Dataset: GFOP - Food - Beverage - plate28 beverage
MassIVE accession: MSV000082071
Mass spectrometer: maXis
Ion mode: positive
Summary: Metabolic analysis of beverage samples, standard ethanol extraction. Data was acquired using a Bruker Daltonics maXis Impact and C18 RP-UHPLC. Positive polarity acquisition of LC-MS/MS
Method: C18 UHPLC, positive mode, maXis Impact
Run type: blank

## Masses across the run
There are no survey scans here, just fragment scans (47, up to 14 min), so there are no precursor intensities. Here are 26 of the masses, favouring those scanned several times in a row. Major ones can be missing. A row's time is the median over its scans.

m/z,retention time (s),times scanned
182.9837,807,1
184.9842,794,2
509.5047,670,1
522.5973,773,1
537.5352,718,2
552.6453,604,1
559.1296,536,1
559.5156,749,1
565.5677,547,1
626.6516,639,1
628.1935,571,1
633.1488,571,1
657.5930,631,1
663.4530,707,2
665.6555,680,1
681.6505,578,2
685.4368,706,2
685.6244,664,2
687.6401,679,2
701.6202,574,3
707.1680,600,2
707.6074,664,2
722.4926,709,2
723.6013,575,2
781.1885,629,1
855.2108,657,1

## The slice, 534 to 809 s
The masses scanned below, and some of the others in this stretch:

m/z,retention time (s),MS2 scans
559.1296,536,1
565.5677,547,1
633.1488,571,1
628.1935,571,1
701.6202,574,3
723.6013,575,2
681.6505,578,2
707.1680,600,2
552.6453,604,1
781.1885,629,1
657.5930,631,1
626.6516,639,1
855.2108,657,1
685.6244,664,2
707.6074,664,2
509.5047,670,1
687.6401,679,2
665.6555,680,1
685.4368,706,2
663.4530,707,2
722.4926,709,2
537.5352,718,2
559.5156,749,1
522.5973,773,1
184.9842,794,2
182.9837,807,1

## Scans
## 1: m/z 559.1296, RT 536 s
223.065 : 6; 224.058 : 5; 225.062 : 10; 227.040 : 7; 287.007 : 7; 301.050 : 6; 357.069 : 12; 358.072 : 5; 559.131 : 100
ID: Likely siloxane background ion. A better scan would help confirm this. Confidence 0.93.

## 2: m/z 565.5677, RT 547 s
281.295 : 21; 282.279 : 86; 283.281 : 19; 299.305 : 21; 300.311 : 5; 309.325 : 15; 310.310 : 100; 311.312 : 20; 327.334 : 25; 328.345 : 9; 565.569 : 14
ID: [M+H]+ of C36H72N2O2; a weak lead is N-[2-(hexadecanoylamino)ethyl]octadecanamide, CCCCCCCCCCCCCCCCCC(=O)NCCNC(=O)CCCCCCCCCCCCCCC or something close to it. Confidence 0.52. Likely class: Fatty Acyls.
Annotated peaks:
565.569: precursor
310.310: C20H40NO+
309.325: C20H41N2+
299.305: C18H39N2O+
282.279: C18H36NO+
281.295: C18H37N2+

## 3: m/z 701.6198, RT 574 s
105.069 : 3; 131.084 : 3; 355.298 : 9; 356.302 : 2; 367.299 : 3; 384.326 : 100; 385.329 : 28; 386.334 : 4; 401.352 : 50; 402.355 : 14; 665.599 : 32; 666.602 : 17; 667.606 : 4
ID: Best ion formula, uncertain: C44H81N2O4+. Confidence 0.67. Likely class: Fatty Acyls.
Annotated peaks:
665.599: C44H77N2O2+ loss of 2 H2O
401.352: C26H45N2O+
384.326: C26H42NO+
Candidates for C44H80N2O4 [M+H]+, with the chance of each:
CCCCCCC(O)CCCCCCCCCCC(=O)NCc1cccc(CNC(=O)CCCCCCCCCCC(O)CCCCCC)c1 (0.28)
CCCCCCC(O)CCCCCCCCCCC(=O)NCc1ccc(CNC(=O)CCCCCCCCCCC(O)CCCCCC)cc1 (0.17)
CCCCCCCC(O)CCCCCCCCCC(=O)NCc1cccc(CNC(=O)CCCCCCCCCC(O)CCCCCCC)c1 (0.03)
none of these (0.52)

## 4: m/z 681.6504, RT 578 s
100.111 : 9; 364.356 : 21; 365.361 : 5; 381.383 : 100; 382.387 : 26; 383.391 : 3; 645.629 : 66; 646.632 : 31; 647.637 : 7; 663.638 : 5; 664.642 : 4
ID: [M+H]+ of C42H84N2O4; a weak lead is CCCCCCC(O)CCCCCCCCCCC(=O)NCCCCCCNC(=O)CCCCCCCCCCC(O)CCCCCC or something close to it. Confidence 0.51. Likely class: Fatty Acyls.
Annotated peaks:
663.638: C42H83N2O3+ loss of H2O
645.629: C42H81N2O2+ loss of 2 H2O
381.383: C24H49N2O+
364.356: C24H46NO+
100.111: C6H14N+

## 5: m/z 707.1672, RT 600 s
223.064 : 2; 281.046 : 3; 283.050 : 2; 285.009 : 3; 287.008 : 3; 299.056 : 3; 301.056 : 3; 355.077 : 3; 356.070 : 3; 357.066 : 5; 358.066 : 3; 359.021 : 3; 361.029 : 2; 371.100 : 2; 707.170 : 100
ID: Likely siloxane background ion. A better scan would help confirm this. Confidence 0.93.

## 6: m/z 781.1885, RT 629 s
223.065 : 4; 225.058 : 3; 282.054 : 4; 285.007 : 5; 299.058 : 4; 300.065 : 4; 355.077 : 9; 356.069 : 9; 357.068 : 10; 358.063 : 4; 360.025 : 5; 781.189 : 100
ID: Likely siloxane background ion. Confidence 0.95.

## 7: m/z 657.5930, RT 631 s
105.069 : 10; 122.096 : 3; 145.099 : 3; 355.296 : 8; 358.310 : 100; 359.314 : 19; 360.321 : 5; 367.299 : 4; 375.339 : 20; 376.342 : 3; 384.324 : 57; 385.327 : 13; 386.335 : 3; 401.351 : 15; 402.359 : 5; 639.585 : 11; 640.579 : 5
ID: Best ion formula, uncertain: C42H77N2O3+. Confidence 0.61.
Annotated peaks:
639.585: C42H75N2O2+ loss of H2O
401.351: C26H45N2O+
384.324: C26H42NO+
375.339: C24H43N2O+
358.310: C24H40NO+
355.296: C20H39N2O3+

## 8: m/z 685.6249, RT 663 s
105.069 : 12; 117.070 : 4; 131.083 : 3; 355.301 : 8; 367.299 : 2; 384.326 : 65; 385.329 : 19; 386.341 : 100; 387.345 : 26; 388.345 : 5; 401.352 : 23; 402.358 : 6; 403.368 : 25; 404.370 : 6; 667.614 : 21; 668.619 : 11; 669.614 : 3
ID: Best ion formula, uncertain: C44H81N2O3+. Confidence 0.59.
Annotated peaks:
668.619: C44H80N2O2+•
667.614: C44H79N2O2+ loss of H2O
403.368: C26H47N2O+
401.352: C26H45N2O+
386.341: C26H44NO+
384.326: C26H42NO+
355.301: C25H39O+
105.069: C8H9+
Candidates for C44H80N2O3 [M+H]+, with the chance of each:
CCCCCCCCCCCCCCCCCC(=O)NCc1cccc(CNC(=O)CCCCCCCCCCC(O)CCCCCC)c1 (0.26)
none of these (0.74)

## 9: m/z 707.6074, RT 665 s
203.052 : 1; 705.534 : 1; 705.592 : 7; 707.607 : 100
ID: Best ion formula, uncertain: C44H84ClN2S+. A better scan would help confirm this.

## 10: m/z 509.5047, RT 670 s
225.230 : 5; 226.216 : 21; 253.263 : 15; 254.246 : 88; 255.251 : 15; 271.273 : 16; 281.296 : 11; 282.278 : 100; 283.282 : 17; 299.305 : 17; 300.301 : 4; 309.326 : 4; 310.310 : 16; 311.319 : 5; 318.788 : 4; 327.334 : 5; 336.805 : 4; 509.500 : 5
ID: [M+H]+ of C32H64N2O2; a weak lead is N-[2-(tetradecanoylamino)ethyl]hexadecanamide, CCCCCCCCCCCCCCCC(=O)NCCNC(=O)CCCCCCCCCCCCC or something close to it. Confidence 0.50. Likely class: Fatty Acyls.
Annotated peaks:
509.500: precursor
310.310: C20H40NO+
309.326: C20H41N2+
299.305: C18H39N2O+
282.278: C18H36NO+
281.296: C18H37N2+
271.273: C16H35N2O+
253.263: C16H33N2+
226.216: C14H28NO+

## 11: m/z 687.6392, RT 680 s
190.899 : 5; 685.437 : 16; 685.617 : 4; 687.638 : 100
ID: Composition C42H84N2NaO3+; not identified further. This ion alone may not settle the call.

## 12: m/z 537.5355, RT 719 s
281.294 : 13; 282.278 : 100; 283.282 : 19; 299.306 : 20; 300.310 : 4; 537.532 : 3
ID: [M+H]+ of C34H68N2O2; a weak lead is N-[2-(hexadecanoylamino)ethyl]hexadecanamide, CCCCCCCCCCCCCCCC(=O)NCCNC(=O)CCCCCCCCCCCCCCC or something close to it. Confidence 0.68. Likely class: Fatty Acyls.
Annotated peaks:
537.532: precursor
299.306: C18H39N2O+
282.278: C18H36NO+
281.294: C18H37N2+

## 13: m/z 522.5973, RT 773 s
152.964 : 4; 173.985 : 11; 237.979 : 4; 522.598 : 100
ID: Best ion formula, uncertain: C36H76N+. A better scan would help confirm this.

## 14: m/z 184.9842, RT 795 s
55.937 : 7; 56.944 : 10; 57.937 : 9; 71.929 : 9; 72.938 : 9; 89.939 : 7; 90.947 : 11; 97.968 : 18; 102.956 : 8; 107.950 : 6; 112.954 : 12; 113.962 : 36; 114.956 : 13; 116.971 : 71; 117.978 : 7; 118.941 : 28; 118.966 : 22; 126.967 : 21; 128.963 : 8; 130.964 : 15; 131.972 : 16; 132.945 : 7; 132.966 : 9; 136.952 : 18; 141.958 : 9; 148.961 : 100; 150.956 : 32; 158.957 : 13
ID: Likely inorganic or metal-containing ion. Confidence 0.80.

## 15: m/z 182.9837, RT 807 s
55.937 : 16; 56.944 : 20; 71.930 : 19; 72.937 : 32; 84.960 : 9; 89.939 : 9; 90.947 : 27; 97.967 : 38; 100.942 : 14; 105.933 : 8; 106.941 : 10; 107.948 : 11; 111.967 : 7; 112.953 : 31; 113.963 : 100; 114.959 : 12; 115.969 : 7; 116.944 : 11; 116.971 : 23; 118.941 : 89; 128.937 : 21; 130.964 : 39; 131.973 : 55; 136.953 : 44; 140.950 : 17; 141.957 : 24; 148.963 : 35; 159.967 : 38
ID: Likely inorganic or metal-containing ion. Confidence 0.80.

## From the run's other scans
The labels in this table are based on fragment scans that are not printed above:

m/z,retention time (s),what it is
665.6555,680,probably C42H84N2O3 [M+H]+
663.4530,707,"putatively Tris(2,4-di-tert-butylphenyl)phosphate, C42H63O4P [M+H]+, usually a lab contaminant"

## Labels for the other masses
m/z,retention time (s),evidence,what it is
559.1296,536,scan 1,probably a siloxane background ion
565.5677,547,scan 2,"tentatively N-[2-(hexadecanoylamino)ethyl]octadecanamide or an isomer, C36H72N2O2 [M+H]+, usually a lab contaminant"
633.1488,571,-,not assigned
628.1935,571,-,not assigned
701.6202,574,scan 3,tentatively C44H81N2O4+
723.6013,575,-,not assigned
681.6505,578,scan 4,"tentatively CCCCCCC(O)CCCCCCCCCCC(=O)NCCCCCCNC(=O)CCCCCCCCCCC(O)CCCCCC or an isomer, C42H84N2O4 [M+H]+, usually a lab contaminant"
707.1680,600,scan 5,probably a siloxane background ion
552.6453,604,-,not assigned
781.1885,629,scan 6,probably a siloxane background ion
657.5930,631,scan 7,tentatively C42H77N2O3+
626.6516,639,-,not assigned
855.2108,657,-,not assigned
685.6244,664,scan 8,tentatively C44H81N2O3+
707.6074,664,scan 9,tentatively C44H84ClN2S+
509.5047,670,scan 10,"tentatively N-[2-(tetradecanoylamino)ethyl]hexadecanamide or an isomer, C32H64N2O2 [M+H]+, usually a lab contaminant"
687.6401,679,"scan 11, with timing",probably [M+Na]+ of the molecule that gives 665.6555 (C42H84N2O3)
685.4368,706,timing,"probably [M+Na]+ of the molecule that gives 663.4530 (putatively Tris(2,4-di-tert-butylphenyl)phosphate), usually a lab contaminant"
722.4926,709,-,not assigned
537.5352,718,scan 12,"tentatively N-[2-(hexadecanoylamino)ethyl]hexadecanamide or an isomer, C34H68N2O2 [M+H]+, usually a lab contaminant"
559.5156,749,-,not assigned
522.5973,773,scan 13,tentatively C36H76N+
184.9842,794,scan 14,probably an inorganic or metal-containing ion
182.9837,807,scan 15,probably an inorganic or metal-containing ion

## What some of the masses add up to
- At 680 s, 2 masses probably come from one molecule, C42H84N2O3: 665.6555 [M+H]+ and 687.6401 [M+Na]+.
- At 707 s, 2 masses probably come from one molecule, putatively Tris(2,4-di-tert-butylphenyl)phosphate (C42H63O4P), usually a lab contaminant: 663.4530 [M+H]+ and 685.4368 [M+Na]+.